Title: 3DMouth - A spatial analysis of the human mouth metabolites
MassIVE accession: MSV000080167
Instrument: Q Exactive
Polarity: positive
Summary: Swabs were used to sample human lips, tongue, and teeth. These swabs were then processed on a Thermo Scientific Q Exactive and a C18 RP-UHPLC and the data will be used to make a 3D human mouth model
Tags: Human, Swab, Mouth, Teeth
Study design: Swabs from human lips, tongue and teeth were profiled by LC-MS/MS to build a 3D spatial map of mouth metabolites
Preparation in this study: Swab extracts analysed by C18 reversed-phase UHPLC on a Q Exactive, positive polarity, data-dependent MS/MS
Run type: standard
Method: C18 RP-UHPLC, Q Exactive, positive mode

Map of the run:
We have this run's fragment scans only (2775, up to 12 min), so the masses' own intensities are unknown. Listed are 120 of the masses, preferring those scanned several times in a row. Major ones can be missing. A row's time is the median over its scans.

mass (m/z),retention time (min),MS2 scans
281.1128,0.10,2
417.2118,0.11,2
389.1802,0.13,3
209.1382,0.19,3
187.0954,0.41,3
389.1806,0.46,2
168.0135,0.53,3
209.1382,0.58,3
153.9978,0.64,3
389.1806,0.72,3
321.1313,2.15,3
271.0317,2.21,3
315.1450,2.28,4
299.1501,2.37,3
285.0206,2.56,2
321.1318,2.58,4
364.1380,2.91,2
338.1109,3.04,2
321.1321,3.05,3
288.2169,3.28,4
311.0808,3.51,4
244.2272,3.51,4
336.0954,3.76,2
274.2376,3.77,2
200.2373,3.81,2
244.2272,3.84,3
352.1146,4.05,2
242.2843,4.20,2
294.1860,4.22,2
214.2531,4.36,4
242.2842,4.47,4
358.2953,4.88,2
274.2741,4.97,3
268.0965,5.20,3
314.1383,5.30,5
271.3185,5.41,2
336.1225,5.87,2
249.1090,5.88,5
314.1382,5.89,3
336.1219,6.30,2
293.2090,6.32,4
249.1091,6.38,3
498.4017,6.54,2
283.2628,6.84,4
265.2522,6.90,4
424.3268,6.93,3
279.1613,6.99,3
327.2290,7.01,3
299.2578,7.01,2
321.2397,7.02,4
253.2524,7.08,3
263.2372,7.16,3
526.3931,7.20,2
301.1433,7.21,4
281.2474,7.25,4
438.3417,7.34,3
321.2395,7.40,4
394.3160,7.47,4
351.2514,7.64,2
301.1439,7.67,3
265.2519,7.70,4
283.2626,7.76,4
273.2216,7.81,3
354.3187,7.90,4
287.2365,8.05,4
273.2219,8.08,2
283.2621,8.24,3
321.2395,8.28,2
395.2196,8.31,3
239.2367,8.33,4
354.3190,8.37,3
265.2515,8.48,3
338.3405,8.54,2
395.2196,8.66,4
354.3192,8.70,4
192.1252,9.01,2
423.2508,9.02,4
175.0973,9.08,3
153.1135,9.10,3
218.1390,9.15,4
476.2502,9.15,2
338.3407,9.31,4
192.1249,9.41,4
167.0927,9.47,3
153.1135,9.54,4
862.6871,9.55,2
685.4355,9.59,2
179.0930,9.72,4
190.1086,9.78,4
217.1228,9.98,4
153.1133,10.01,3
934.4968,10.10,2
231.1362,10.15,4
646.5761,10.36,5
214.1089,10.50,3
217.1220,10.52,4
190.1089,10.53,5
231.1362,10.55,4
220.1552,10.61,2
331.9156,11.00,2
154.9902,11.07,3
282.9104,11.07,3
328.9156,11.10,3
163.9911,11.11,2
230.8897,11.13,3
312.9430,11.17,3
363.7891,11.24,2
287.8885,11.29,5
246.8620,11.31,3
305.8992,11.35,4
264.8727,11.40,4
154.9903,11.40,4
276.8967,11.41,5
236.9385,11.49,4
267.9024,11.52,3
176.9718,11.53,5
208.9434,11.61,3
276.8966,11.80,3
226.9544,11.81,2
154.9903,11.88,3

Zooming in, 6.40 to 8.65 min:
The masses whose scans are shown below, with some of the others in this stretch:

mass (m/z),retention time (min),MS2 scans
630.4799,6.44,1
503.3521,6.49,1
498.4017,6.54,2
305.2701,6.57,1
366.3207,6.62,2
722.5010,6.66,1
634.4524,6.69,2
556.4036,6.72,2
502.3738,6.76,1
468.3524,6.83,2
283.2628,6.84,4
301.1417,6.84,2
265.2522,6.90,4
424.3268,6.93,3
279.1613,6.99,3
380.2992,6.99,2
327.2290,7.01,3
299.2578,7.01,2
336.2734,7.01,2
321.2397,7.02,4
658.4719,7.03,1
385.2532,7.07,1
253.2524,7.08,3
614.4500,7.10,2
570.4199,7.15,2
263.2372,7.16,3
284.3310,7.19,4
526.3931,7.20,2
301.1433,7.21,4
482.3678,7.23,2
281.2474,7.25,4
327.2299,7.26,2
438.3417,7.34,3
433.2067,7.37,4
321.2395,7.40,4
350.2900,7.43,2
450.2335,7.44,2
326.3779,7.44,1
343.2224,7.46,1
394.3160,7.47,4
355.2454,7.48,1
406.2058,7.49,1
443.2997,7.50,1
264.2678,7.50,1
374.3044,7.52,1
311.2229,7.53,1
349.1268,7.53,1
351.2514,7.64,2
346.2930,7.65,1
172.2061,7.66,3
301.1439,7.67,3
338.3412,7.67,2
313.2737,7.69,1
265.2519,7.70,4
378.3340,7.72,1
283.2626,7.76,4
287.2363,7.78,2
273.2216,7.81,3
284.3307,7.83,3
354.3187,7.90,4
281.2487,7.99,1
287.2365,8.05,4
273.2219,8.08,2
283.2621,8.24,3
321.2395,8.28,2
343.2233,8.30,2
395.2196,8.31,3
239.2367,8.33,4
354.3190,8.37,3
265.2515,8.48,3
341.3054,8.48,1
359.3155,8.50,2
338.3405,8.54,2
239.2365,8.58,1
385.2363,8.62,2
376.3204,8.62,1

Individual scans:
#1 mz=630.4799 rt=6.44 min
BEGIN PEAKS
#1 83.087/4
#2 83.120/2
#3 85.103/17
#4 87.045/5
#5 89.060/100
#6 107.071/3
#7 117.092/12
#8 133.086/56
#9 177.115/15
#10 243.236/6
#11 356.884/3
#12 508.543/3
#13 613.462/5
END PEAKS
Level 3: related to the [M+NH4]+ ion of Polidocanol, CCCCCCCCCCCCOCCOCCOCCOCCOCCOCCOCCOCCOCCO, with +CH2O (+30.0106 Da). Formula C31H64O11, [M+NH4]+. The link is tentative.
Fragment ions: 83.087 C6H11+ | 85.103 C6H13+ | 87.045 C4H7O2+ | 89.060 C4H9O2+ | 107.071 C4H11O3+ | 117.092 C6H13O2+ | 133.086 C6H13O3+

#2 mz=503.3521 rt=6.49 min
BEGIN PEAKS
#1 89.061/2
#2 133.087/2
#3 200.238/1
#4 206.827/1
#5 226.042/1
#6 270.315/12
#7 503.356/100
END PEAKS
The ion is C25H52NaO8+. This ion alone may not settle the call.

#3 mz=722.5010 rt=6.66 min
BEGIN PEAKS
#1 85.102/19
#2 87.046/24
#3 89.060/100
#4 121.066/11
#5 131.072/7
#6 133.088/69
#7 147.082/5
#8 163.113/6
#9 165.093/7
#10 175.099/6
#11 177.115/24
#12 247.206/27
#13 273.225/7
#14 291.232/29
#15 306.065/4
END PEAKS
The ion is C37H72NO12+. Estimated probability 0.98.
Fragment ions: 85.102 C6H13+ | 87.046 C4H7O2+ | 89.060 C4H9O2+ | 121.066 C8H9O+ | 131.072 C6H11O3+ | 133.088 C6H13O3+ | 147.082 C10H11O+ | 163.113 C11H15O+ | 165.093 C10H13O2+ | 175.099 C8H15O4+ | 247.206 C17H27O+ | 291.232 C19H31O2+

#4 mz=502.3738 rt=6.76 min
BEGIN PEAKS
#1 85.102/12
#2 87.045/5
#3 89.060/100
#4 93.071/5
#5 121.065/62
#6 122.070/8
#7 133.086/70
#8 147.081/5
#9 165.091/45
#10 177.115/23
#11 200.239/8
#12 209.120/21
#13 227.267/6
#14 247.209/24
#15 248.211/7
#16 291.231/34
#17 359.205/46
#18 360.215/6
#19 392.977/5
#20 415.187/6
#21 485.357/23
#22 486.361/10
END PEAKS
The ion is C27H52NO7+. Estimated probability 1.00.
Fragment ions: 85.102 C6H13+ | 87.045 C4H7O2+ | 93.071 C7H9+ | 121.065 C8H9O+ | 147.081 C10H11O+ | 165.091 C10H13O2+ | 200.239 C13H30N+ | 359.205 C18H31O7+ (C9H21N lost)

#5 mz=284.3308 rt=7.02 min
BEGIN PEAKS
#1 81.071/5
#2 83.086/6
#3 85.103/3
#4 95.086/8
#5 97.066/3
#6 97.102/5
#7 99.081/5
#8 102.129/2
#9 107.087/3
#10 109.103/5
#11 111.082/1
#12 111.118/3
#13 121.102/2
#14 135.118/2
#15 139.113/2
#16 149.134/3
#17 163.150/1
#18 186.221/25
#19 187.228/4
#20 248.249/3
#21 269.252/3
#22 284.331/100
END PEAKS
Tentative composition C19H42N+. A better scan would help confirm this.

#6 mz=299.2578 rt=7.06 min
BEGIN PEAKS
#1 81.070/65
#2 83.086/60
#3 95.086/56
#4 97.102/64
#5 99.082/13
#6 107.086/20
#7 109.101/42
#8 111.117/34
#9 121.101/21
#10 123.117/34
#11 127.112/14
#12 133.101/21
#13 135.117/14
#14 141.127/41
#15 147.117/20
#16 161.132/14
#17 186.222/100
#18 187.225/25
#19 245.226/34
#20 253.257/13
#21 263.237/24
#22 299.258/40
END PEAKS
Likely formula C18H34O3 ([M+H]+, ion C18H35O3+). Estimated probability 0.77.
Fragment ions: 81.070 C6H9+ | 83.086 C6H11+ | 95.086 C7H11+ | 97.102 C7H13+ | 99.082 C6H11O+ | 107.086 C8H11+ | 109.101 C8H13+ (C10H22O3 lost) | 111.117 C8H15+ (C10H20O3 lost) | 121.101 C9H13+ | 123.117 C9H15+ (C9H20O3 lost) | 127.112 C8H15O+ (C10H20O2 lost) | 133.101 C10H13+ | 135.117 C10H15+ | 141.127 C9H17O+ (C9H18O2 lost) | 147.117 C11H15+ | 161.132 C12H17+ | 245.226 C18H29+ (3 H2O lost) | 263.237 C18H31O+ (2 H2O lost) | 299.258 C18H35O3+ precursor
Chance of each structure for C18H34O3 [M+H]+: FA 18:1+1O, CCCCCCCCC1OC1CCCCCCCC(=O)O: 10% | other: 90%

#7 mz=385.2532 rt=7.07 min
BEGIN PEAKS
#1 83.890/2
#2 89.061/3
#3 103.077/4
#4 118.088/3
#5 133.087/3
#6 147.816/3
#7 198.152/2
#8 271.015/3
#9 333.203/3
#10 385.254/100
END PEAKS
Tentative composition C19H38NaO6+. This ion alone may not settle the call.

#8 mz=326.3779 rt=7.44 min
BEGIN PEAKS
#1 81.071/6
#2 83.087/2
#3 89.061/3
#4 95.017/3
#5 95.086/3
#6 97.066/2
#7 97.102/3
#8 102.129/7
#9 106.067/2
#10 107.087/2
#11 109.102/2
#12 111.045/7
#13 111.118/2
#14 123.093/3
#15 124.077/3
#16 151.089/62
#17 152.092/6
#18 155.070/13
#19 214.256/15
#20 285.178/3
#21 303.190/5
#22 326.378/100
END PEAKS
Tentative composition C22H48N+. This spectrum alone may not be enough to confirm it.

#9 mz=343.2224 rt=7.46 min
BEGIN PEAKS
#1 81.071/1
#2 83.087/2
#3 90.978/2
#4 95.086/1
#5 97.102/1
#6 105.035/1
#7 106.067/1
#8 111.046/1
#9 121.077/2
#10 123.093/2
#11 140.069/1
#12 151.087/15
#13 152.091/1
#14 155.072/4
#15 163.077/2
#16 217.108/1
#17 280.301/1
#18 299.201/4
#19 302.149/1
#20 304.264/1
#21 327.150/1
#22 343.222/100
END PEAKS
By mass alone: 123.093 C7H11N2+, 111.046 C6H7O2+, 97.102 C7H13+, 95.086 C7H11+, 83.087 C6H11+, 81.071 C6H9+. Formula candidates: C17H31N2O5+ 0.31.

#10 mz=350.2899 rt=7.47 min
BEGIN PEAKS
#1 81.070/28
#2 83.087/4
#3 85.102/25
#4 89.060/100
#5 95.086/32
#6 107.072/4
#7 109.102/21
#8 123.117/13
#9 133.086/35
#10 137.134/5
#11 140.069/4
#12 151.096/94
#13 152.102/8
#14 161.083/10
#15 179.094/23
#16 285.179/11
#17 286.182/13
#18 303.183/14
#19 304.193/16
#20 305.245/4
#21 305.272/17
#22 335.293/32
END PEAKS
Likely formula C18H36O5 ([M+NH4]+, ion C18H40NO5+). A better scan would help confirm this. Estimated probability 0.87.
Fragment ions: 81.070 C6H9+ | 83.087 C6H11+ | 85.102 C6H13+ | 95.086 C7H11+ | 107.072 C4H11O3+ | 109.102 C8H13+ | 123.117 C9H15+ | 137.134 C10H17+ | 151.096 C6H15O4+ (C12H25NO lost) | 305.272 C17H37O4+ (CH3NO lost)
Chance of each structure for C18H36O5 [M+NH4]+: CCCCCCCCCCCOCCOCCOCCOC=O (in silico): 12% | other: 88%

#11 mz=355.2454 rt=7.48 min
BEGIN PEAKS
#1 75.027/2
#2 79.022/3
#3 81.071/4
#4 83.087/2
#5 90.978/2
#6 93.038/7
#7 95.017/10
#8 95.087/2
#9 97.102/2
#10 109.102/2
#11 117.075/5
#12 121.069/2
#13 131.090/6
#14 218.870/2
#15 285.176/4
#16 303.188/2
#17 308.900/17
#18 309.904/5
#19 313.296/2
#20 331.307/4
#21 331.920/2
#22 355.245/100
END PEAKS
Comes out with scan 10, and the two masses fit one molecule, C18H36O5, as [M+NH4]+ there and [M+Na]+ here. So this ion is probably C18H36NaO5+.

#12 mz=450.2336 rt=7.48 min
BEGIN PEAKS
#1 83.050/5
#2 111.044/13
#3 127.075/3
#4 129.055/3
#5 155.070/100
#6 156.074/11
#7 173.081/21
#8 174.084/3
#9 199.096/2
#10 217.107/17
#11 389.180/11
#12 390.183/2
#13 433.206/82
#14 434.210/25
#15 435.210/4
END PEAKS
[M+NH4]+ of C20H32O10, probably 1,4,7,14,17,20-hexaoxacyclohexacosane-8,13,21,26-tetrone, O=C1CCCCC(=O)OCCOCCOC(=O)CCCCC(=O)OCCOCCO1. Estimated probability 0.74. Class: Carboxylic acids and derivatives.
Fragment ions: 83.050 C5H7O+ | 111.044 C6H7O2+ | 155.070 C8H11O3+ | 173.081 C8H13O4+ | 217.107 C10H17O5+ | 389.180 C18H29O9+ (C2H7NO lost) | 433.206 C20H33O10+ (NH3 lost)
Chance of each structure for C20H32O10 [M+NH4]+: 1,4,7,14,17,20-hexaoxacyclohexacosane-8,13,21,26-tetrone, O=C1CCCCC(=O)OCCOCCOC(=O)CCCCC(=O)OCCOCCO1: 74% | other: 26%

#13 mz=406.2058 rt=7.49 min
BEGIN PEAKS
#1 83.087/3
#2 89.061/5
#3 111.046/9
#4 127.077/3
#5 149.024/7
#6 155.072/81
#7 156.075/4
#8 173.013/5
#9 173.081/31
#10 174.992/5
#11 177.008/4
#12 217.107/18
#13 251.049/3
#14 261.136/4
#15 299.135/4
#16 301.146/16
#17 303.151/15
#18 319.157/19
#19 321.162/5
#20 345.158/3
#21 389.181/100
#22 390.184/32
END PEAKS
Tentatively 1,4,7,14,17-pentaoxacyclotricosane-8,13,18,23-tetrone, O=C1CCCCC(=O)OCCOC(=O)CCCCC(=O)OCCOCCO1 or a related isomer (C18H28O9, [M+NH4]+). Estimated probability 0.52.
Fragment ions: 89.061 C4H9O2+ | 111.046 C6H7O2+ | 149.024 C8H5O3+ | 155.072 C8H11O3+ | 173.081 C8H13O4+ | 217.107 C10H17O5+ (C8H15NO4 lost) | 389.181 C18H29O9+ (NH3 lost)
Chance of each structure for C18H28O9 [M+NH4]+: 1,4,7,14,17-pentaoxacyclotricosane-8,13,18,23-tetrone, O=C1CCCCC(=O)OCCOC(=O)CCCCC(=O)OCCOCCO1: 37% | other: 63%

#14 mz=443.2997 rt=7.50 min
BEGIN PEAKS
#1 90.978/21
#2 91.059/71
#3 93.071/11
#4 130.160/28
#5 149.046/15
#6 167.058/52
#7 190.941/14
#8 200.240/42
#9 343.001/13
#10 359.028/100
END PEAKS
By mass alone: 130.160 C8H20N+, 93.071 C7H9+.

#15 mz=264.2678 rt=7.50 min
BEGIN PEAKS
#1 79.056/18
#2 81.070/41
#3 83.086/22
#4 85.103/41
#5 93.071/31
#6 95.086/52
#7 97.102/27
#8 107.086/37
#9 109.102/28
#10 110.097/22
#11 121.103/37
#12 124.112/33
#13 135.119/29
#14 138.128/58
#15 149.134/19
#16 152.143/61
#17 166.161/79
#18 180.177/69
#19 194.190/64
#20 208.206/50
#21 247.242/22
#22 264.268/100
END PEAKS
Likely formula C18H33N ([M+H]+, ion C18H34N+). Estimated probability 0.93.
Fragment ions: 79.056 C6H7+ (C12H27N lost) | 81.070 C6H9+ (C12H25N lost) | 83.086 C6H11+ (C12H23N lost) | 85.103 C6H13+ (C12H21N lost) | 93.071 C7H9+ (C11H25N lost) | 95.086 C7H11+ (C11H23N lost) | 97.102 C7H13+ (C11H21N lost) | 107.086 C8H11+ (C10H23N lost) | 109.102 C8H13+ (C10H21N lost) | 110.097 C7H12N+ (C11H22 lost) | 121.103 C9H13+ (C9H21N lost) | 124.112 C8H14N+ (C10H20 lost) | 135.119 C10H15+ (C8H19N lost) | 138.128 C9H16N+ (C9H18 lost) | 149.134 C11H17+ (C7H17N lost) | 152.143 C10H18N+ (C8H16 lost) | 194.190 C13H24N+ (C5H10 lost) | 208.206 C14H26N+ (C4H8 lost) | 247.242 C18H31+ (NH3 lost) | 264.268 C18H34N+ precursor

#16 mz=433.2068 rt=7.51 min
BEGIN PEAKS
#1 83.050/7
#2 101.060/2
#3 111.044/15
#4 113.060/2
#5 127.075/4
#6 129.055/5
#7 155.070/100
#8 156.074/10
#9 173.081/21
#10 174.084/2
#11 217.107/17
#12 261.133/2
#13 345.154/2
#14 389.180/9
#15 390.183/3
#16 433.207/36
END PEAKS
[M+H]+ of C20H32O10; best candidate, uncertain: 1,4,7,14,17,20-hexaoxacyclohexacosane-8,13,21,26-tetrone, O=C1CCCCC(=O)OCCOCCOC(=O)CCCCC(=O)OCCOCCO1. Estimated probability 0.67.
Fragment ions: 83.050 C5H7O+ | 111.044 C6H7O2+ | 127.075 C7H11O2+ | 129.055 C6H9O3+ | 155.070 C8H11O3+ | 173.081 C8H13O4+ | 217.107 C10H17O5+ | 389.180 C18H29O9+ (C2H4O lost) | 433.207 C20H33O10+ precursor
Chance of each structure for C20H32O10 [M+H]+: 1,4,7,14,17,20-hexaoxacyclohexacosane-8,13,21,26-tetrone, O=C1CCCCC(=O)OCCOCCOC(=O)CCCCC(=O)OCCOCCO1: 67% | other: 33%

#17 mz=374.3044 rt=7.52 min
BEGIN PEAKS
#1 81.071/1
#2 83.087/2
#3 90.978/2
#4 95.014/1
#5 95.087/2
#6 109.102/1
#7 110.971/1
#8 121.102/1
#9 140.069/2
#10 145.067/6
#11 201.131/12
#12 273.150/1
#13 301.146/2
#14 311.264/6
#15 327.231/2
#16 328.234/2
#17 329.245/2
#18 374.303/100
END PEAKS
The ion is C22H41NNaO2+. This ion alone may not settle the call.

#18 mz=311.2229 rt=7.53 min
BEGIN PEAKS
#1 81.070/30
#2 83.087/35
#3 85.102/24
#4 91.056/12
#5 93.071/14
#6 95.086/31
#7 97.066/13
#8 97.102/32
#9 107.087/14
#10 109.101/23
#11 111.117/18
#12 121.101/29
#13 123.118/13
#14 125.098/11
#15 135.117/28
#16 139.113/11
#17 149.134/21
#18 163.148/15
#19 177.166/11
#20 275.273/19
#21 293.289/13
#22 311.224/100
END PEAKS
Level 4: C18H30O4 | [M+H]+.
Fragment ions: 81.070 C6H9+ | 83.087 C6H11+ | 85.102 C6H13+ | 91.056 C7H7+ | 93.071 C7H9+ | 95.086 C7H11+ | 97.066 C6H9O+ | 97.102 C7H13+ | 107.087 C8H11+ | 109.101 C8H13+ | 111.117 C8H15+ | 121.101 C9H13+ (C9H18O4 lost) | 123.118 C9H15+ (C9H16O4 lost) | 125.098 C8H13O+ (C10H18O3 lost) | 135.117 C10H15+ (C8H16O4 lost) | 139.113 C9H15O+ (C9H16O3 lost) | 149.134 C11H17+ (C7H14O4 lost) | 163.148 C12H19+ (C6H12O4 lost) | 311.224 C18H31O4+ precursor

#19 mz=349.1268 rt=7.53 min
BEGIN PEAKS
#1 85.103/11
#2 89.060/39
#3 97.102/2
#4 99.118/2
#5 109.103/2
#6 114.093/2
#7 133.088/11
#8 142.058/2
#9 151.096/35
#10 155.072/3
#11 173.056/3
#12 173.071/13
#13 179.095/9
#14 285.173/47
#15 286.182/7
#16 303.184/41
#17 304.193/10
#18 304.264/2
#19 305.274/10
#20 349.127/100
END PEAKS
By mass alone: 109.103 C8H13+, 89.060 C4H9O2+, 85.103 C6H13+. Often a marker: 89.060 (polyethylene glycol unit); isomers are possible.

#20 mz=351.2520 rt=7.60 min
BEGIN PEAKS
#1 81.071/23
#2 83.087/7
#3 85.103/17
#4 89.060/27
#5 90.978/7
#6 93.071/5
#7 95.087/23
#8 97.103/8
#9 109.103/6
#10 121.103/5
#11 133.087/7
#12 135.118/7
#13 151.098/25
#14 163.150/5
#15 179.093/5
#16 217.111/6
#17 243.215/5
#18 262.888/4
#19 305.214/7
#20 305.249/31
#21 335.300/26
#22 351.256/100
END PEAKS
Neutral losses: CH2O2 to 305.249. By mass alone: 163.150 C12H19+, 135.118 C10H15+, 121.103 C9H13+, 109.103 C8H13+, 97.103 C7H13+, 95.087 C7H11+, 93.071 C7H9+, 89.060 C4H9O2+, 85.103 C6H13+, 83.087 C6H11+, 81.071 C6H9+. Often a marker: 89.060 (polyethylene glycol unit); isomers are possible.

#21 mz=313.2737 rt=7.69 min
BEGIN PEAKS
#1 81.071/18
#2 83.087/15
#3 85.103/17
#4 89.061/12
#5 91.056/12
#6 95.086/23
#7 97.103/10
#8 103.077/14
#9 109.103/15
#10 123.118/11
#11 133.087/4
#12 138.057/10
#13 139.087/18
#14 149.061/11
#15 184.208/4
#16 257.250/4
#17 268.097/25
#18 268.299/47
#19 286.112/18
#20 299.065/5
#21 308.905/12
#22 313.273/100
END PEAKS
Tentative composition C19H37O3+. A better scan would help confirm this. Estimated probability 0.84.
Fragment ions: 81.071 C6H9+ | 83.087 C6H11+ | 85.103 C6H13+ | 91.056 C7H7+ | 95.086 C7H11+ | 97.103 C7H13+ | 103.077 C5H11O2+ | 109.103 C8H13+ | 123.118 C9H15+ (C10H22O3 lost) | 257.250 C16H33O2+ (C3H4O lost) | 313.273 C19H37O3+ precursor

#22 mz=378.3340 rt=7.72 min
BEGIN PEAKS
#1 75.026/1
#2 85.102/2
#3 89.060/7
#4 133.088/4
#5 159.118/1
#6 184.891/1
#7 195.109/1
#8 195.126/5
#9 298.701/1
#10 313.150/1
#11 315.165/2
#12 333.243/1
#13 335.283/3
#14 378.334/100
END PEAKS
Tentative composition C24H44NO2+. A better scan would help confirm this. Estimated probability 0.57.
Fragment ions: 85.102 C6H13+ | 159.118 C12H15+ | 378.334 C24H44NO2+ precursor
Chance of each structure for C24H43NO2 [M+H]+: CCCCCCN1CC(CC=O)C2CC(C3CCCC(OCC)C3)CCC21: 15% | other: 85%

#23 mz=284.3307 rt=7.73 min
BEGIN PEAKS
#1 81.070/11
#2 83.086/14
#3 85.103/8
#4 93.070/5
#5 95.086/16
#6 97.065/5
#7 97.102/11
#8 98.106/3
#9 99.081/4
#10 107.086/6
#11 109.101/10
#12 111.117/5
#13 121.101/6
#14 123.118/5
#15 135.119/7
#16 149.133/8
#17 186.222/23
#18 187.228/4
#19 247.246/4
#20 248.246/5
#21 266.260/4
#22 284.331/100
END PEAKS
Formula candidates: C19H42N+ 0.56. Under C19H42N+: peaks explained: 186.222 C12H28N+, 111.117 C8H15+, 97.102 C7H13+, 85.103 C6H13+, 83.086 C6H11+.

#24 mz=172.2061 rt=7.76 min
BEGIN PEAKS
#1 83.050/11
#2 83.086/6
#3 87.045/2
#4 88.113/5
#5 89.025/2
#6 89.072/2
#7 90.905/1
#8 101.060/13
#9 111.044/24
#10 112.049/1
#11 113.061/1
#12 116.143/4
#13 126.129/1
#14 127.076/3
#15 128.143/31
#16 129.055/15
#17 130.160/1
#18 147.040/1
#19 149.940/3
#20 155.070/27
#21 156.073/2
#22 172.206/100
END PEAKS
Tentative composition C11H26N+. This spectrum alone may not be enough to confirm it.

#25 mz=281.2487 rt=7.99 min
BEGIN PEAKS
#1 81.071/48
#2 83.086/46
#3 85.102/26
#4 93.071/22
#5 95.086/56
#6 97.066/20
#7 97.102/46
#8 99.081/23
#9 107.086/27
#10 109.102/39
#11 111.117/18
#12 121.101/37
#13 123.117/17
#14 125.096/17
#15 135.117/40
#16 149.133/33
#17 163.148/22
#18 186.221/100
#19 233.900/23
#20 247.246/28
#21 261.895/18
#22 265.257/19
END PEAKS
The ion is C18H33O2+. Estimated probability 1.00.
Fragment ions: 81.071 C6H9+ | 83.086 C6H11+ (C12H22O2 lost) | 85.102 C6H13+ (C12H20O2 lost) | 93.071 C7H9+ (C11H24O2 lost) | 95.086 C7H11+ (C11H22O2 lost) | 97.066 C6H9O+ (C12H24O lost) | 97.102 C7H13+ (C11H20O2 lost) | 99.081 C6H11O+ (C12H22O lost) | 107.086 C8H11+ (C10H22O2 lost) | 109.102 C8H13+ (C10H20O2 lost) | 111.117 C8H15+ (C10H18O2 lost) | 121.101 C9H13+ (C9H20O2 lost) | 123.117 C9H15+ (C9H18O2 lost) | 125.096 C8H13O+ (C10H20O lost) | 135.117 C10H15+ (C8H18O2 lost) | 149.133 C11H17+ (C7H16O2 lost) | 163.148 C12H19+ (C6H14O2 lost)

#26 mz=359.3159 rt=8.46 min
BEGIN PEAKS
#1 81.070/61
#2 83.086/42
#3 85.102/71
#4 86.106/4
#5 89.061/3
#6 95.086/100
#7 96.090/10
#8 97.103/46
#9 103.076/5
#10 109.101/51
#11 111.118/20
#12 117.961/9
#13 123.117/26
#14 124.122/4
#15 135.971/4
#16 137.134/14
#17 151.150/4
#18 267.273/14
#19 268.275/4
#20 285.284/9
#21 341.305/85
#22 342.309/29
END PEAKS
Tentative: MG 18:0 (C21H42O4, [M+H]+).
Fragment ions: 81.070 C6H9+ | 83.086 C6H11+ | 85.102 C6H13+ | 95.086 C7H11+ | 97.103 C7H13+ | 103.076 C5H11O2+ | 109.101 C8H13+ | 111.118 C8H15+ | 123.117 C9H15+ | 137.134 C10H17+ | 151.150 C11H19+ | 341.305 C21H41O3+ (H2O lost)

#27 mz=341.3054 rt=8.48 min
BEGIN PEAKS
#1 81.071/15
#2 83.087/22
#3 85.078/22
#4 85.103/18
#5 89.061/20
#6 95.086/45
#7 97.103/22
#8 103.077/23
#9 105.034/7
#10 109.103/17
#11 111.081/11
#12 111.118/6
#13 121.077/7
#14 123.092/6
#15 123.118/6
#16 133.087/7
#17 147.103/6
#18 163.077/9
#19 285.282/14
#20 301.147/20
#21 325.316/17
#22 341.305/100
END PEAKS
Comes out with scan 26, and together they fit one molecule, C21H42O4, as [M+H]+ there and [M+H-H2O]+ here. So this ion is probably C21H41O3+.
Fragment ions: 81.071 C6H9+ | 83.087 C6H11+ | 85.103 C6H13+ | 95.086 C7H11+ | 97.103 C7H13+ | 103.077 C5H11O2+ | 109.103 C8H13+ | 111.081 C7H11O+ | 111.118 C8H15+ | 123.118 C9H15+ | 147.103 C7H15O3+ (C14H26 lost) | 285.282 C18H37O2+ (C3H4O lost) | 341.305 C21H41O3+ precursor

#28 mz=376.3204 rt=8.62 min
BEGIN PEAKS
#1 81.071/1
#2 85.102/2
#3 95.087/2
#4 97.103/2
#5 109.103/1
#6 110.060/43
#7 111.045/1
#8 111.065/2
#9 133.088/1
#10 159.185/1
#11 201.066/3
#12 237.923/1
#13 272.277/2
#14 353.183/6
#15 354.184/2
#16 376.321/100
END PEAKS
Likely formula C24H41NO2 ([M+H]+, ion C24H42NO2+). Estimated probability 0.95.
Fragment ions: 85.102 C6H13+ | 110.060 C6H8NO+ | 376.321 C24H42NO2+ precursor
Chance of each structure for C24H41NO2 [M+H]+: N-(4-Hydroxyphenyl)stearamide, CCCCCCCCCCCCCCCCCC(=O)Nc1ccc(O)cc1: 17% | N-(2-hydroxyphenyl)octadecanamide, CCCCCCCCCCCCCCCCCC(=O)Nc1ccccc1O: 9% | other: 74%

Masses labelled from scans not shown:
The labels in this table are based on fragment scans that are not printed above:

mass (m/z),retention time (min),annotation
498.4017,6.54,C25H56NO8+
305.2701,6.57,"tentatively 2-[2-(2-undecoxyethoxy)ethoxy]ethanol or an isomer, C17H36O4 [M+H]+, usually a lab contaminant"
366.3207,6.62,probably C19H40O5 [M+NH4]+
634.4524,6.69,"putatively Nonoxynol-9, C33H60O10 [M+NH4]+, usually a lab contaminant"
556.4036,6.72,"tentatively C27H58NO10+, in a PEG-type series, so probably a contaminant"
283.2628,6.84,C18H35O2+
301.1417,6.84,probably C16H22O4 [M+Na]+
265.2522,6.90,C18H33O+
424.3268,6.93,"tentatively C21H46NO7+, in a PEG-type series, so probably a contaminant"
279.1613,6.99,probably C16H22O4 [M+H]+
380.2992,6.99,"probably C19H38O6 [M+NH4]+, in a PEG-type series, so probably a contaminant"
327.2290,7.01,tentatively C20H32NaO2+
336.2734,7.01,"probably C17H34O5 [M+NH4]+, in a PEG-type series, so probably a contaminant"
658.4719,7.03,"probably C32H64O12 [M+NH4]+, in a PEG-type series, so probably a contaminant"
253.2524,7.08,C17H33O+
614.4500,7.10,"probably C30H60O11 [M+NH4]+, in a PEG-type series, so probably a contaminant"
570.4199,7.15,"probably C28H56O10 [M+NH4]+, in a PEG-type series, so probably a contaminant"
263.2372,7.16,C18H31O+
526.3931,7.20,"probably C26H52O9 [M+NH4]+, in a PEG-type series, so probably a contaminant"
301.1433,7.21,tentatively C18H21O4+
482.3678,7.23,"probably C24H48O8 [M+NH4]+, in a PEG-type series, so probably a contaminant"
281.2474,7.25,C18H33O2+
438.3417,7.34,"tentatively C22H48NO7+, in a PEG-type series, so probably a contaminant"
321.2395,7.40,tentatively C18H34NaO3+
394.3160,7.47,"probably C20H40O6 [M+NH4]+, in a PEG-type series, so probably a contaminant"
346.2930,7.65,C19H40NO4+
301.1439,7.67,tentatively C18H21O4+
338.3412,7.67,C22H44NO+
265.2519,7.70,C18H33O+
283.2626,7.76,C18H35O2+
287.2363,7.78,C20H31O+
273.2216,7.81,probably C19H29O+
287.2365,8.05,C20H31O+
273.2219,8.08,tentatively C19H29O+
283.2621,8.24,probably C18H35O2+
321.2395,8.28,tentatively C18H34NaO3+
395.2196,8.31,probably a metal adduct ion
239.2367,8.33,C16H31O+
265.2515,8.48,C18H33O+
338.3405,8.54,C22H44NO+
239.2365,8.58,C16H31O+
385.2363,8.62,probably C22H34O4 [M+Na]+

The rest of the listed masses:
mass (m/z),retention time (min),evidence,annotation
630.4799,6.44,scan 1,probably C31H64O11 [M+NH4]+
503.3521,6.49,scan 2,probably C25H52NaO8+
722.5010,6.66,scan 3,"C37H72NO12+, in a PEG-type series, so probably a contaminant"
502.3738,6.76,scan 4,"C27H52NO7+, in a PEG-type series, so probably a contaminant"
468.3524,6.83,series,"likely an ethoxylated polymer, one of a series 44.026 Da apart in neutral mass"
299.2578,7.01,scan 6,probably C18H34O3 [M+H]+
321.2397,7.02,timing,probably [M+Na]+ of the molecule that gives 299.2578 (C18H34O3)
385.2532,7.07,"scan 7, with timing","probably [M+Na]+ of the molecule that gives 380.2992 (C19H38O6), in a PEG-type series, so probably a contaminant"
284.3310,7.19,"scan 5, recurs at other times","tentatively C19H42N+ (perhaps background, or a peak's tail)"
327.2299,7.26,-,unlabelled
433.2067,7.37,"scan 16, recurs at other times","tentatively 1,4,7,14,17,20-hexaoxacyclohexacosane-8,13,21,26-tetrone, C20H32O10 [M+H]+, usually a lab contaminant (perhaps background, or a peak's tail)"
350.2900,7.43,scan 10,"probably C18H36O5 [M+NH4]+, in a PEG-type series, so probably a contaminant"
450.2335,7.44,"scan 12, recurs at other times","likely 1,4,7,14,17,20-hexaoxacyclohexacosane-8,13,21,26-tetrone, C20H32O10 [M+NH4]+, usually a lab contaminant (perhaps background, or a peak's tail)"
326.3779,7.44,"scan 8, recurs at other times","tentatively C22H48N+ (perhaps background, or a peak's tail)"
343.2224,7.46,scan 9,unlabelled
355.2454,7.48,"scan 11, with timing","probably [M+Na]+ of the molecule that gives 350.2900 (C18H36O5), in a PEG-type series, so probably a contaminant"
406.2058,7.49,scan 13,"tentatively 1,4,7,14,17-pentaoxacyclotricosane-8,13,18,23-tetrone or an isomer, C18H28O9 [M+NH4]+, usually a lab contaminant"
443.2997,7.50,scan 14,unlabelled
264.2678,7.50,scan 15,probably C18H33N [M+H]+
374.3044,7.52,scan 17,probably C22H41NNaO2+
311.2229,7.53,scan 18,probably C18H30O4 [M+H]+
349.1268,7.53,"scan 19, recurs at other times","unlabelled (perhaps background, or a peak's tail)"
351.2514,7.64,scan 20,unlabelled
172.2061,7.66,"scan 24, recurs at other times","tentatively C11H26N+ (perhaps background, or a peak's tail)"
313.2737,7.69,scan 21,tentatively C19H37O3+
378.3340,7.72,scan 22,tentatively C24H44NO2+
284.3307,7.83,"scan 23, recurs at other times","unlabelled (perhaps background, or a peak's tail)"
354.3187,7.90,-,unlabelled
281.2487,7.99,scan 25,C18H33O2+
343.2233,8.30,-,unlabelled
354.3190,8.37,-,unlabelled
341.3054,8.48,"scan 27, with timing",probably [M+H-H2O]+ of the molecule that gives 359.3155 (tentatively MG 18:0 or an isomer)
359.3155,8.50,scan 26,"tentatively MG 18:0 or an isomer, C21H42O4 [M+H]+"
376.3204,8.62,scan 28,probably C24H41NO2 [M+H]+

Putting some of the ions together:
- At 6.99 min, 2 masses probably come from one molecule, C19H38O6, in a PEG-type series, so probably a contaminant: 380.2992 [M+NH4]+ and 385.2532 [M+Na]+.
- At 7.01 min, 2 masses probably come from one molecule, C18H34O3: 299.2578 [M+H]+ and 321.2397 [M+Na]+.
- At 7.43 min, 2 masses probably come from one molecule, C18H36O5, in a PEG-type series, so probably a contaminant: 350.2900 [M+NH4]+ and 355.2454 [M+Na]+.
- At 8.50 min, 2 masses probably come from one molecule, tentatively MG 18:0 or an isomer (C21H42O4): 359.3155 [M+H]+ and 341.3054 [M+H-H2O]+.